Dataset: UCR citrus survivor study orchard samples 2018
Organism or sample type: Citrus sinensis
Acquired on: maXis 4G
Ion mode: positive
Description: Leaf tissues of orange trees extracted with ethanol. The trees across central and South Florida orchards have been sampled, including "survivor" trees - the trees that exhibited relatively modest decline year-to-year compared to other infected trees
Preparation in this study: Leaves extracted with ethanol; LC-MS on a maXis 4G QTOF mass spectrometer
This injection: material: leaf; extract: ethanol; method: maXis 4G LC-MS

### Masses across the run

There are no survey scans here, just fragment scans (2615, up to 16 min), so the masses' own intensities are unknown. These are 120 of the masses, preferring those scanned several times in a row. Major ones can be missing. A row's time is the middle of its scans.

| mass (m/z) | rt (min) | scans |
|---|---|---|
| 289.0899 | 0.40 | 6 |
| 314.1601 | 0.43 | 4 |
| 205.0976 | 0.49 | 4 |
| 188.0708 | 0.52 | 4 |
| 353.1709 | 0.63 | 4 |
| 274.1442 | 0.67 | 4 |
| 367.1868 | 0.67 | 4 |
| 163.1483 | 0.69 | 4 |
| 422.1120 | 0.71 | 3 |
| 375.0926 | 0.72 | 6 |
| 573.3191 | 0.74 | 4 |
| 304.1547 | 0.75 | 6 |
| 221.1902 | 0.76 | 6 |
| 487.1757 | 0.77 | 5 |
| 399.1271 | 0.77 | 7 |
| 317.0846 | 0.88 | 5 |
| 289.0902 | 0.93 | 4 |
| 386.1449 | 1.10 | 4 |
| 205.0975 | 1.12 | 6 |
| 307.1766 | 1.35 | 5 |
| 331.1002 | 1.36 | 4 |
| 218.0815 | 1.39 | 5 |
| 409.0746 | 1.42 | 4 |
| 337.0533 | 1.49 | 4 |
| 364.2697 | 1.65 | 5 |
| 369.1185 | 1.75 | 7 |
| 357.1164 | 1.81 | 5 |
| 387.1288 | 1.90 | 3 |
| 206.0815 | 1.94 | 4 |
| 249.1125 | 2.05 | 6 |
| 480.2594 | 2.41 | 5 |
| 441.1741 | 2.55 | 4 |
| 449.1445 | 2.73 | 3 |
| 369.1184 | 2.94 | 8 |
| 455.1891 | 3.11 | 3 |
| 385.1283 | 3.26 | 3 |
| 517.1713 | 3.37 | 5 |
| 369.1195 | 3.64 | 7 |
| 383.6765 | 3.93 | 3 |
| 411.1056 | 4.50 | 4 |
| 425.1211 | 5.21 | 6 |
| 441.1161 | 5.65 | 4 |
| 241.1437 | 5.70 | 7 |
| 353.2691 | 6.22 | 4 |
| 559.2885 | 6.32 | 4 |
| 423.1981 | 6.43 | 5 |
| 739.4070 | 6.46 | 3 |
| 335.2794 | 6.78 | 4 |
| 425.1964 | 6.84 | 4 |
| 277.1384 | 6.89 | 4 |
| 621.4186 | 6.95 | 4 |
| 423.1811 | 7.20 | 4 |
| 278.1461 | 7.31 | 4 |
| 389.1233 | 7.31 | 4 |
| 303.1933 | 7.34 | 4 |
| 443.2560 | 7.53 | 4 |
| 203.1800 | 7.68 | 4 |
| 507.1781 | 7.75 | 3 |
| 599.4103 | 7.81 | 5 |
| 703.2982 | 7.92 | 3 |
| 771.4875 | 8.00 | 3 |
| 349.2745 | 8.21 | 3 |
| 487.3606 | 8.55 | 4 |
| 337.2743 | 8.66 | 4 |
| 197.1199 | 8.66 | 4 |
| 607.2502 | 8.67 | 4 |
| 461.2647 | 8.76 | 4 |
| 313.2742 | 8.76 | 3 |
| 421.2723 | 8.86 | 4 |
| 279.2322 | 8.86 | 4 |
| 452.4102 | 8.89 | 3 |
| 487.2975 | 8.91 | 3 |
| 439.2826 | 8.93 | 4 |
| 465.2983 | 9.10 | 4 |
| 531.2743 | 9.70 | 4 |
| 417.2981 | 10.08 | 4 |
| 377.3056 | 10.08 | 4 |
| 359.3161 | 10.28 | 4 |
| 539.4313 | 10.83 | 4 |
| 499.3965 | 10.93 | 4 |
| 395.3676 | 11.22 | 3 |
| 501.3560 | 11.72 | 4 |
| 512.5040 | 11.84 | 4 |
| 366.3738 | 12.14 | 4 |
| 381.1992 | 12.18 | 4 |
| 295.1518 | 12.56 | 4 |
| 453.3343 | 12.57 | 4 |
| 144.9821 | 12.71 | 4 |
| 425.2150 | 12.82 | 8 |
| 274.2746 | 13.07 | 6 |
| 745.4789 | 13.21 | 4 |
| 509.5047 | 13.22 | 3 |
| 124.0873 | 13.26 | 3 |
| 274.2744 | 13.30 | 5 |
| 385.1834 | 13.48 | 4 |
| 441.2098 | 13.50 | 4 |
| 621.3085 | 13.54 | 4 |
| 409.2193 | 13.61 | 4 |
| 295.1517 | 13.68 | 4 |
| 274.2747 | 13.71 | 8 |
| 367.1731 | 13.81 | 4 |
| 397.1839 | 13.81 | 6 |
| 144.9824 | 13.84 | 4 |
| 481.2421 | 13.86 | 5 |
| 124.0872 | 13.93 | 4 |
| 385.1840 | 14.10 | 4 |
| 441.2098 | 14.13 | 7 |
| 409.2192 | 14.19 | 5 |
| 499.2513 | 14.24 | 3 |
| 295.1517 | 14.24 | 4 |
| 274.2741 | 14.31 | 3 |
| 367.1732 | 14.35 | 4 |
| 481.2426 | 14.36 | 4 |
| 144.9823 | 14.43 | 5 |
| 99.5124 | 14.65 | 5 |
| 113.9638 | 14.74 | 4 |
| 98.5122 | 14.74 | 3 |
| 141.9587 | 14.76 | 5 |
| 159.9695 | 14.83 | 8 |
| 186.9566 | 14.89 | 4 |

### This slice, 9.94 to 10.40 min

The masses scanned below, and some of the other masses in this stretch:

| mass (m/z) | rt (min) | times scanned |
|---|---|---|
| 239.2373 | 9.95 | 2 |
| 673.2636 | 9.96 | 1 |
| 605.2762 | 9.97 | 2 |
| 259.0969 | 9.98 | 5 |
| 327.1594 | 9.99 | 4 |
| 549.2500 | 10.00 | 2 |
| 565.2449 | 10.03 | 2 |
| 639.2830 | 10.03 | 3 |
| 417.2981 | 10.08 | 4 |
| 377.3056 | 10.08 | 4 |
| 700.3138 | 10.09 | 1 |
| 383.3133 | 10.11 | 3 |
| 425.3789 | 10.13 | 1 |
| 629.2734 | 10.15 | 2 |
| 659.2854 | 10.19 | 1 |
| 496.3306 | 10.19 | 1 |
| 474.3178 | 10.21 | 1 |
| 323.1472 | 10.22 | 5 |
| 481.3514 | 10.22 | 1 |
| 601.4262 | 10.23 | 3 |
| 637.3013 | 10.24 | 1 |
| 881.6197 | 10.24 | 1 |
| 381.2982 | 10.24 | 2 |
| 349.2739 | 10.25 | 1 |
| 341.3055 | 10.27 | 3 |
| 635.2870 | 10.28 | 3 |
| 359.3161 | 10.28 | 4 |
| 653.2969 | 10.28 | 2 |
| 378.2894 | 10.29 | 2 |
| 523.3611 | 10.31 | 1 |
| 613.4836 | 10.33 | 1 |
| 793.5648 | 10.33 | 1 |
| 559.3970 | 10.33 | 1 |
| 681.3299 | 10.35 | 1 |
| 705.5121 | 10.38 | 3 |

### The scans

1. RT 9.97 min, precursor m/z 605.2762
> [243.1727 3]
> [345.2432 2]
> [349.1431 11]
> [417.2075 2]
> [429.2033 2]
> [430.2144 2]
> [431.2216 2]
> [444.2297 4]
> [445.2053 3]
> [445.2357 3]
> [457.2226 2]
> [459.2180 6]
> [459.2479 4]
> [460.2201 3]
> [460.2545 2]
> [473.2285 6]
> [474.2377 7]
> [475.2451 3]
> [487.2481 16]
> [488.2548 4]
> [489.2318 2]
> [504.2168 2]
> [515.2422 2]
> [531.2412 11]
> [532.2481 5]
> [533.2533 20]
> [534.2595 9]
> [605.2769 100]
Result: Tentative composition C36H37N4O5+. Another ion of the same compound would help confirm this.
Fragment ions: 605.2769 C36H37N4O5+ (precursor) | 533.2533 C33H33N4O3+ (C3H4O2 lost) | 532.2481 C35H34NO4+ (CH3N3O lost) | 504.2168 C33H30NO4+ (C3H7N3O lost) | 489.2318 C33H31NO3+• | 475.2451 C28H33N3O4+• | 474.2377 C28H32N3O4+ (C8H5NO lost) | 459.2180 C30H27N4O+ (C6H10O4 lost) | 457.2226 C27H29N4O3+ (C9H8O2 lost) | 445.2053 C31H27NO2+• | 429.2033 C26H27N3O3+• | 349.1431 C22H21O4+ | 243.1727 C15H21N3+•

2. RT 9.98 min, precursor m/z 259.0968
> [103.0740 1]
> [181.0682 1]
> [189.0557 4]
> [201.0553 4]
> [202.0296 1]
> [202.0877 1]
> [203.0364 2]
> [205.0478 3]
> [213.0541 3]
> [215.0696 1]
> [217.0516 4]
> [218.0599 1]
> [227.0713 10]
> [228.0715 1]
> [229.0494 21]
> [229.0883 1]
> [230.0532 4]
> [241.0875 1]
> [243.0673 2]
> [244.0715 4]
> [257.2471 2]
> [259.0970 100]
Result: Composition C15H15O4+; not identified further. This scan alone may not settle the call.

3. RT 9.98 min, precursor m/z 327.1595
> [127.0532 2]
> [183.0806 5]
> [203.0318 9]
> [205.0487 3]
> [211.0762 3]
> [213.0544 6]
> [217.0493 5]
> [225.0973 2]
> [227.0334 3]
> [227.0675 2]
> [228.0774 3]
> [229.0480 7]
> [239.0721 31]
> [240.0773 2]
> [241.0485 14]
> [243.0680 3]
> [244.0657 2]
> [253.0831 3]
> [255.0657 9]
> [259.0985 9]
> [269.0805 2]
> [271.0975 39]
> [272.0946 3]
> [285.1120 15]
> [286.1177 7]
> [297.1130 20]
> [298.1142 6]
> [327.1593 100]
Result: Ion C20H23O4+, likely [M+H]+ of C20H22O4; structure open.
Fragment ions: 327.1593 C20H23O4+ (precursor) | 297.1130 C18H17O4+ (C2H6 lost) | 285.1120 C17H17O4+ (C3H6 lost) | 271.0975 C16H15O4+ (C4H8 lost) | 269.0805 C16H13O4+ (C4H10 lost) | 255.0657 C15H11O4+ (C5H12 lost) | 227.0334 C13H7O4+ (C7H16 lost) | 217.0493 C12H9O4+ (C8H14 lost) | 213.0544 C13H9O3+ (C7H14O lost) | 211.0762 C14H11O2+ (C6H12O2 lost) | 205.0487 C11H9O4+ (C9H14 lost) | 183.0806 C13H11O+ (C7H12O3 lost)
Possible structures for C20H22O4 [M+H]+ (probability): 29% Dentatin, C=CC(C)(C)c1c2c(c(OC)c3ccc(=O)oc13)C=CC(C)(C)O2 | 17% C=CC(C)(C)c1c(OC)c2c(c3ccc(=O)oc13)OC(C)(C)C=C2 | 54% other

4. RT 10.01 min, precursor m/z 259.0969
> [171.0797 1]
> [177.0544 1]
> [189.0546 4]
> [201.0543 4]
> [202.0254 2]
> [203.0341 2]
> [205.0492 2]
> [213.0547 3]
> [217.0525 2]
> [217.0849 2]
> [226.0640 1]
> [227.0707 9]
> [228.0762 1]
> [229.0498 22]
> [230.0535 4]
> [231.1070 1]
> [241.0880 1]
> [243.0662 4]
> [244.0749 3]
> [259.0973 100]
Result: Composition C15H15O4+; not identified further. Class: Coumarins and derivatives.
Fragment ions: 259.0973 C15H15O4+ (precursor) | 243.0662 C14H11O4+ (CH4 lost) | 229.0498 C13H9O4+ (C2H6 lost) | 227.0707 C14H11O3+ (CH4O lost) | 213.0547 C13H9O3+ (C2H6O lost) | 205.0492 C11H9O4+ (C4H6 lost) | 203.0341 C11H7O4+ (C4H8 lost) | 201.0543 C12H9O3+ (C3H6O lost) | 189.0546 C11H9O3+ (C4H6O lost) | 177.0544 C10H9O3+ (C5H6O lost) | 171.0797 C12H11O+ (C3H4O3 lost)

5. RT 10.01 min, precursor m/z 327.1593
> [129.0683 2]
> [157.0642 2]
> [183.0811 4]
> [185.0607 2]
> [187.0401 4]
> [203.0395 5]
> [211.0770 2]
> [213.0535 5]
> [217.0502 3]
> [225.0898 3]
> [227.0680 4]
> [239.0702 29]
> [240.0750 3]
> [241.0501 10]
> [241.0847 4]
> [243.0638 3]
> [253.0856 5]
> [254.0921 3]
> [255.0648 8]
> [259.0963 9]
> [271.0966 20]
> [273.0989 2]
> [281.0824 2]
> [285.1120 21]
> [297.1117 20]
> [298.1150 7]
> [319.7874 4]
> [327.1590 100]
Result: Ion C20H23O4+, likely [M+H]+ of C20H22O4; structure open.
Fragment ions: 327.1590 C20H23O4+ (precursor) | 297.1117 C18H17O4+ (C2H6 lost) | 285.1120 C17H17O4+ (C3H6 lost) | 271.0966 C16H15O4+ (C4H8 lost) | 259.0963 C15H15O4+ (C5H8 lost) | 255.0648 C15H11O4+ (C5H12 lost) | 253.0856 C16H13O3+ (C4H10O lost) | 241.0501 C14H9O4+ (C6H14 lost) | 239.0702 C15H11O3+ (C5H12O lost) | 217.0502 C12H9O4+ (C8H14 lost) | 185.0607 C12H9O2+ (C8H14O2 lost) | 183.0811 C13H11O+ (C7H12O3 lost) | 157.0642 C11H9O+ (C9H14O3 lost)
Possible structures for C20H22O4 [M+H]+ (probability): 29% Dentatin, C=CC(C)(C)c1c2c(c(OC)c3ccc(=O)oc13)C=CC(C)(C)O2 | 17% C=CC(C)(C)c1c(OC)c2c(c3ccc(=O)oc13)OC(C)(C)C=C2 | 54% other

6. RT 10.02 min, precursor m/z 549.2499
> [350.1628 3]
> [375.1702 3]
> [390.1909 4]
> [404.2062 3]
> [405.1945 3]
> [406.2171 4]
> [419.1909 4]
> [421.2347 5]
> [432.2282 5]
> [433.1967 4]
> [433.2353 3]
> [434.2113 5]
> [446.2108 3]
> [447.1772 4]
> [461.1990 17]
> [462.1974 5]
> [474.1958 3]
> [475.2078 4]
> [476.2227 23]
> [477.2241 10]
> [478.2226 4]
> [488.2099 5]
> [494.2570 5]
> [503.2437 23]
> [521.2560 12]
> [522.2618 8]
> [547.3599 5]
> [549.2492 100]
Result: Tentative composition C33H33N4O4+.
Fragment ions: 549.2492 C33H33N4O4+ (precursor) | 521.2560 C32H33N4O3+ (CO lost) | 503.2437 C32H31N4O2+ (CH2O2 lost) | 488.2099 C32H28N2O3+• | 476.2227 C32H30NO3+ (CH3N3O lost) | 446.2108 C31H28NO2+ (C2H5N3O2 lost) | 434.2113 C30H28NO2+ (C3H5N3O2 lost) | 406.2171 C29H28NO+ (C4H5N3O3 lost) | 405.1945 C25H27NO4+• | 375.1702 C23H23N2O3+ (C10H10N2O lost) | 350.1628 C21H22N2O3+•

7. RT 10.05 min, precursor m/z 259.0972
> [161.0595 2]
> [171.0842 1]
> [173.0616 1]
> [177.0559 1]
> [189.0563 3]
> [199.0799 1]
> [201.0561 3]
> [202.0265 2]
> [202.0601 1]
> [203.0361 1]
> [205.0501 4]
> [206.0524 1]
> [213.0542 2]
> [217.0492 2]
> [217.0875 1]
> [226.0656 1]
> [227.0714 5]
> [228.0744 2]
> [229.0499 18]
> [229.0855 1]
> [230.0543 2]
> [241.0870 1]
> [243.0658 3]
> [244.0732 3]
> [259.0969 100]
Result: Ion C15H15O4+, likely [M+H]+ of C15H14O4; structure open.
Fragment ions: 259.0969 C15H15O4+ (precursor) | 244.0732 C14H12O4+• | 243.0658 C14H11O4+ (CH4 lost) | 229.0855 C14H13O3+ (CH2O lost) | 229.0499 C13H9O4+ (C2H6 lost) | 217.0492 C12H9O4+ (C3H6 lost) | 213.0542 C13H9O3+ (C2H6O lost) | 205.0501 C11H9O4+ (C4H6 lost) | 161.0595 C10H9O2+ (C5H6O2 lost)
Possible structures for C15H14O4 [M+H]+ (probability): 24% Xanthoxyletin, COc1c2c(cc3oc(=O)ccc13)OC(C)(C)C=C2 | 7% 5-Methoxyseselin, COc1cc2c(c3oc(=O)ccc13)C=CC(C)(C)O2 | 69% other

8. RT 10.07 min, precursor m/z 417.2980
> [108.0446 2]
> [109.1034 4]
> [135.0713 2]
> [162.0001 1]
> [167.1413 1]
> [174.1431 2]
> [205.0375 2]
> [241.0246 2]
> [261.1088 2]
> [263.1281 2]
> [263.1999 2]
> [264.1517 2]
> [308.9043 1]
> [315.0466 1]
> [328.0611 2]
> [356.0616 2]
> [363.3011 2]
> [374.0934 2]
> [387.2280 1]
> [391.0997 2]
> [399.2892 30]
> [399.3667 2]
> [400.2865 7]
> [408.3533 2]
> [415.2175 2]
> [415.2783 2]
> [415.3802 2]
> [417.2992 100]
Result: Tentative composition C24H42NaO4+. This scan alone may not settle the call.

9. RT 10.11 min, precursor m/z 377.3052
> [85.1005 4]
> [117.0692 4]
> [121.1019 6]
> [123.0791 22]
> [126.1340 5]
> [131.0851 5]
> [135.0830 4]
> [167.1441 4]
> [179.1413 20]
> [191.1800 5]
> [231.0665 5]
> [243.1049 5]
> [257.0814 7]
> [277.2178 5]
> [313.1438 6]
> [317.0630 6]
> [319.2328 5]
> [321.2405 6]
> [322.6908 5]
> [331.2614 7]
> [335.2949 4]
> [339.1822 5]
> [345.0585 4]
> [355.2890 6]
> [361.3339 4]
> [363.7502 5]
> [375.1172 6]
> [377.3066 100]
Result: Tentative composition C24H41O3+.

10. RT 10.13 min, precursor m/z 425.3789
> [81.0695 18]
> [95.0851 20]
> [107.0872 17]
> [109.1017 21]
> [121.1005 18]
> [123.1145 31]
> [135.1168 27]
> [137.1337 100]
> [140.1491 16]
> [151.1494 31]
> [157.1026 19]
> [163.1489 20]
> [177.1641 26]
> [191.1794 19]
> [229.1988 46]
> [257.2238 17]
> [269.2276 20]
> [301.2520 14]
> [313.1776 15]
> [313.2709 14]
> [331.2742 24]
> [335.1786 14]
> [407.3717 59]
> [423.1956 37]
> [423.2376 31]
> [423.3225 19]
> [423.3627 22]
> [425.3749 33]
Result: Composition C30H49O+; not identified further.

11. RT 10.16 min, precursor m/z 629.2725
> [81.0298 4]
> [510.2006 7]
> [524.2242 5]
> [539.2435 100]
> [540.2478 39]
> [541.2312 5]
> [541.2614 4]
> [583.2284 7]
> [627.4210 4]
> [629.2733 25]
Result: Tentative composition C36H38N4NaO5+.
Fragment ions: 629.2733 C36H38N4NaO5+ (precursor) | 541.2614 C35H33N4O2+

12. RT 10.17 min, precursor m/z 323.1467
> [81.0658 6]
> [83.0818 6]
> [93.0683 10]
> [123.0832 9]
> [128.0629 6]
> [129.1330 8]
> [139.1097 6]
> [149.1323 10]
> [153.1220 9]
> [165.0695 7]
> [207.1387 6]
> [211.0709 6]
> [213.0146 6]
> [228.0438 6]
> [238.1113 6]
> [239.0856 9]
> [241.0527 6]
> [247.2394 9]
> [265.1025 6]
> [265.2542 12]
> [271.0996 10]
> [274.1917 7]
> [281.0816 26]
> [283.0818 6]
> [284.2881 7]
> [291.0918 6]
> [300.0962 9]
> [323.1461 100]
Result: Tentative composition C15H24NaO6+. The call may need more than this one scan.

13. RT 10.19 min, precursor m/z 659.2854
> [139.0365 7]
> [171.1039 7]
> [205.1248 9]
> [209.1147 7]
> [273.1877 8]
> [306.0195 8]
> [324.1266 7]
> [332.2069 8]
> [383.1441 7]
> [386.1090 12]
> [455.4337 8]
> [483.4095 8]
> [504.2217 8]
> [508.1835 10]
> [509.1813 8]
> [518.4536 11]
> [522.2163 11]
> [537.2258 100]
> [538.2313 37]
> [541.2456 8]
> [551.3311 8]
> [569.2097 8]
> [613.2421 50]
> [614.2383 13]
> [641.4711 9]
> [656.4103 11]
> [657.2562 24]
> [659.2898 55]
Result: Ranked ion formulas (unconfirmed): C30H47N2O12S+, score 0.15. Neutral losses: C2H6O to 613.2421.

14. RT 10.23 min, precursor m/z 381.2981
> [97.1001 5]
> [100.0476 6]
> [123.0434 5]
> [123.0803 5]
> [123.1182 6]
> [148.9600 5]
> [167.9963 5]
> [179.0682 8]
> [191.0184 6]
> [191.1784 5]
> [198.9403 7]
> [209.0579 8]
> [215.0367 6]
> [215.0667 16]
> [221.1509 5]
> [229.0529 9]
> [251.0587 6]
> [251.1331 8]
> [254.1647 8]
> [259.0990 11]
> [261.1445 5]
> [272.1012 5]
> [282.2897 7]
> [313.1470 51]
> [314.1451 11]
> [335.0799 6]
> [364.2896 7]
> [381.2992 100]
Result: Tentative composition C21H42NaO4+. Another ion of the same compound would help confirm this.

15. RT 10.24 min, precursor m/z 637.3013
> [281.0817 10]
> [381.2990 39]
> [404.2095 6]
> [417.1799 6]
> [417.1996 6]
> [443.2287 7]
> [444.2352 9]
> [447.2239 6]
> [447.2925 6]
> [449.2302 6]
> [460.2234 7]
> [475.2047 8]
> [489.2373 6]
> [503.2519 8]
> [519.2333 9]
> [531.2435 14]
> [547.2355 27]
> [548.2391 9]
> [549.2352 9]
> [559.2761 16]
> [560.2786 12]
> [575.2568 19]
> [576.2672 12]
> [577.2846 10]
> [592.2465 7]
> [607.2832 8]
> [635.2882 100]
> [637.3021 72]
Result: Tentative composition C37H41N4O6+. This scan alone may not settle the call.

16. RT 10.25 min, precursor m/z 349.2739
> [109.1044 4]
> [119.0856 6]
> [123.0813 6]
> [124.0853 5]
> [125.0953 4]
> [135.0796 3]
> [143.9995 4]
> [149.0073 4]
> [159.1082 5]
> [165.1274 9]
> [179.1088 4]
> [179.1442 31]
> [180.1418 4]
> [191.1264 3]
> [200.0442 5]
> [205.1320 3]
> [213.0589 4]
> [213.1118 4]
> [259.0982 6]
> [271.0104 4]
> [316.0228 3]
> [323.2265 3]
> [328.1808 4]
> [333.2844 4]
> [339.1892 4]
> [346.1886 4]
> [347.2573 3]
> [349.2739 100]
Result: Tentative composition C22H37O3+.

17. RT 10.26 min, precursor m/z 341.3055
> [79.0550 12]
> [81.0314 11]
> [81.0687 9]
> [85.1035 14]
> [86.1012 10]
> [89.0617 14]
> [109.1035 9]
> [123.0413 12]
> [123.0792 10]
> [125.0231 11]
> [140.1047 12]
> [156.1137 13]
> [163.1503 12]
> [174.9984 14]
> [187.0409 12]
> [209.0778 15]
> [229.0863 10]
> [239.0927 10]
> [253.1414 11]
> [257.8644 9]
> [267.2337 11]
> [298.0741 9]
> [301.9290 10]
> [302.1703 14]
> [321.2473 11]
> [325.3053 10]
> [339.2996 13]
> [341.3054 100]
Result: Tentative composition C21H41O3+. This scan alone may not settle the call.

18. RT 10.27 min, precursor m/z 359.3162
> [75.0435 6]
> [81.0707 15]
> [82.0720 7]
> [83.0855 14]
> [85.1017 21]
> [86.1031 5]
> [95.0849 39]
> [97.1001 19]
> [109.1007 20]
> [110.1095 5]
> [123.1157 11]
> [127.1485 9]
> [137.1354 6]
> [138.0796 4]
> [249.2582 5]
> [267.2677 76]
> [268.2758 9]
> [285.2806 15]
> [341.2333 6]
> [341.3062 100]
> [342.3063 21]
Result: Level 3: C21H42O4 | [M+H]+ | MG 18:0 or isomer. Compound class: monoacylglycerol.
Fragment ions: 341.3062 C21H41O3+ (H2O lost) | 267.2677 C18H35O+ (C3H8O3 lost) | 249.2582 C18H33+ | 109.1007 C8H13+ | 95.0849 C7H11+ | 85.1017 C6H13+ | 83.0855 C6H11+ | 81.0707 C6H9+ | 75.0435 C3H7O2+

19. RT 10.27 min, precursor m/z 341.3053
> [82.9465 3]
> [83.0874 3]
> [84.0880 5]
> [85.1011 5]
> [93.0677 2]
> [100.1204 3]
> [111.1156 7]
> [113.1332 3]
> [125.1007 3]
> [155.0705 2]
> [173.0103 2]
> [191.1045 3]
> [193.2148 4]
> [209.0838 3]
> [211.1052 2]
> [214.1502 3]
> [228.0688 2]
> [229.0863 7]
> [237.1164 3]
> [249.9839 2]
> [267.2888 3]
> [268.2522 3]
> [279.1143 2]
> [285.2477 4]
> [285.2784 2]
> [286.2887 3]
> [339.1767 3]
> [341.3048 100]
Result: Tentative composition C21H41O3+.

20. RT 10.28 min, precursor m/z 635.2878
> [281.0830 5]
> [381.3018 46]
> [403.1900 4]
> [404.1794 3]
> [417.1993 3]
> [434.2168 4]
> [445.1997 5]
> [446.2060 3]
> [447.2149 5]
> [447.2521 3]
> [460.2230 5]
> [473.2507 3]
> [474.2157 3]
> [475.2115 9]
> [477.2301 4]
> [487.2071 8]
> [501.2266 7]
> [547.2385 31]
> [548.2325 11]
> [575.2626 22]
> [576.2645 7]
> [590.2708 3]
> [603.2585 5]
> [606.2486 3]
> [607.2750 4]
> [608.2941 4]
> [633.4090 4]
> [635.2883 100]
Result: Tentative composition C37H39N4O6+. This scan alone may not settle the call.

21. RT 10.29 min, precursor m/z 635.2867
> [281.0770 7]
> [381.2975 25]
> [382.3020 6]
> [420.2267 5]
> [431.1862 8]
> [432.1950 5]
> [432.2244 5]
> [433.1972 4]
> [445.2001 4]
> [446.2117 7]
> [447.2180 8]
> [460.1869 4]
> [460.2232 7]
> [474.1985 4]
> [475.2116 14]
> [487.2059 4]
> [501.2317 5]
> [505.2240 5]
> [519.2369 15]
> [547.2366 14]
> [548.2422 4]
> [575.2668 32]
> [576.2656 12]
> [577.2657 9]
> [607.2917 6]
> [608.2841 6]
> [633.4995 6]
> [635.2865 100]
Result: Ion C37H39N4O6+, likely [M+H]+ of C37H38N4O6; structure open. Class: Tetrapyrroles and derivatives. This scan alone may not settle the call.
Fragment ions: 635.2865 C37H39N4O6+ (precursor) | 607.2917 C36H39N4O5+ (CO lost) | 547.2366 C35H33NO5+• | 519.2369 C29H33N3O6+• | 505.2240 C31H29N4O3+ (C6H10O3 lost) | 501.2317 C34H31NO3+• | 487.2059 C35H25N3+• | 460.2232 C27H30N3O4+ (C10H9NO2 lost) | 460.1869 C26H26N3O5+ (C11H13NO lost) | 446.2117 C31H28NO2+ (C6H11N3O4 lost) | 445.2001 C28H29O5+ (C9H10N4O lost) | 432.2244 C23H32N2O6+• | 432.1950 C30H26NO2+ | 420.2267 C25H30N3O3+ | 281.0770 C12H13N2O6+

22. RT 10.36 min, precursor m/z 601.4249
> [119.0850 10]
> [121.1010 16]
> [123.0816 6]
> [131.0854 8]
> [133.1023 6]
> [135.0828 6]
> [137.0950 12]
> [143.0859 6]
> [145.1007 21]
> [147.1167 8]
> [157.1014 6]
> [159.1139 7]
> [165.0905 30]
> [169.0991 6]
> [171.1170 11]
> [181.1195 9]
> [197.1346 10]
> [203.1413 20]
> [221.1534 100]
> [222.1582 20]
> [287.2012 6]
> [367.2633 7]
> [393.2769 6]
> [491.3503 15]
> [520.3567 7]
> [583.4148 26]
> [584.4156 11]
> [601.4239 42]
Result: Composition C40H57O4+; not identified further. Class: Prenol lipids.
Fragment ions: 601.4239 C40H57O4+ (precursor) | 583.4148 C40H55O3+ (H2O lost) | 491.3503 C33H47O3+ (C7H10O lost) | 367.2633 C25H35O2+ | 287.2012 C19H27O2+ | 221.1534 C14H21O2+ | 171.1170 C13H15+ | 165.0905 C10H13O2+ | 157.1014 C12H13+ | 147.1167 C11H15+ | 145.1007 C11H13+ | 143.0859 C11H11+ | 131.0854 C10H11+ | 121.1010 C9H13+ | 119.0850 C9H11+

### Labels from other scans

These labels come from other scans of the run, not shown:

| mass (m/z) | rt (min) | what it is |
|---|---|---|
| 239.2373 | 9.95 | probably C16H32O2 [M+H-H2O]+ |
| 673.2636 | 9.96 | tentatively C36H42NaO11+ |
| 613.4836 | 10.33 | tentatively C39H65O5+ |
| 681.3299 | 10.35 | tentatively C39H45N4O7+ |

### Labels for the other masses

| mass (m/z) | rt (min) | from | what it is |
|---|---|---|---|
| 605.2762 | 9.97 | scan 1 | tentatively C36H37N4O5+ |
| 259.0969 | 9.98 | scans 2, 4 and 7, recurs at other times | probably C15H14O4 [M+H]+ (perhaps background, or a peak's tail) |
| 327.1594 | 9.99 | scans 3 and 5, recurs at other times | probably C20H22O4 [M+H]+ (perhaps background, or a peak's tail) |
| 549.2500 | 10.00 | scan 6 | tentatively C33H33N4O4+ |
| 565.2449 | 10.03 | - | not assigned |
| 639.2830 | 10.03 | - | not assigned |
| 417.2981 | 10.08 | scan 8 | tentatively C24H42NaO4+ |
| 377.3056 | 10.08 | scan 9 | tentatively C24H41O3+ |
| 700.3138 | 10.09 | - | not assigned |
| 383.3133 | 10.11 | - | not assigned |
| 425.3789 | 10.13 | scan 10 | probably C30H49O+ |
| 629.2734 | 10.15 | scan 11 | tentatively C36H38N4NaO5+ |
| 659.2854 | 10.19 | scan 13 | not assigned |
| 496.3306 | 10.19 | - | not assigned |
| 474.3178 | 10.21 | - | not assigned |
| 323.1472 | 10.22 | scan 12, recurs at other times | tentatively C15H24NaO6+ (perhaps background, or a peak's tail) |
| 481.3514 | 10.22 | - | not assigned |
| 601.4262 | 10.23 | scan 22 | C40H57O4+ |
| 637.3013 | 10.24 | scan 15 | tentatively C37H41N4O6+ |
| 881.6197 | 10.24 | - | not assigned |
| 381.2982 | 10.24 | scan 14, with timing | probably [M+Na]+ of the molecule that gives 359.3161 (tentatively MG 18:0 or an isomer) |
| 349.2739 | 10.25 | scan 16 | tentatively C22H37O3+ |
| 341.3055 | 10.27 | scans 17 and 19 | tentatively C21H41O3+ |
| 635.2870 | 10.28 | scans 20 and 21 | probably C37H38N4O6 [M+H]+ |
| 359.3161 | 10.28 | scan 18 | tentatively MG 18:0 or an isomer, C21H42O4 [M+H]+ |
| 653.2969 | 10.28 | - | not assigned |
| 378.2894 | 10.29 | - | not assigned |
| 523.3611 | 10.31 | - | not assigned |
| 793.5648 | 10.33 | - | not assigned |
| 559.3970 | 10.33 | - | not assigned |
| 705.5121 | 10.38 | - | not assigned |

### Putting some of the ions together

- At 10.28 min, 2 masses probably come from one molecule, tentatively MG 18:0 or an isomer (C21H42O4): 359.3161 [M+H]+ and 381.2982 [M+Na]+.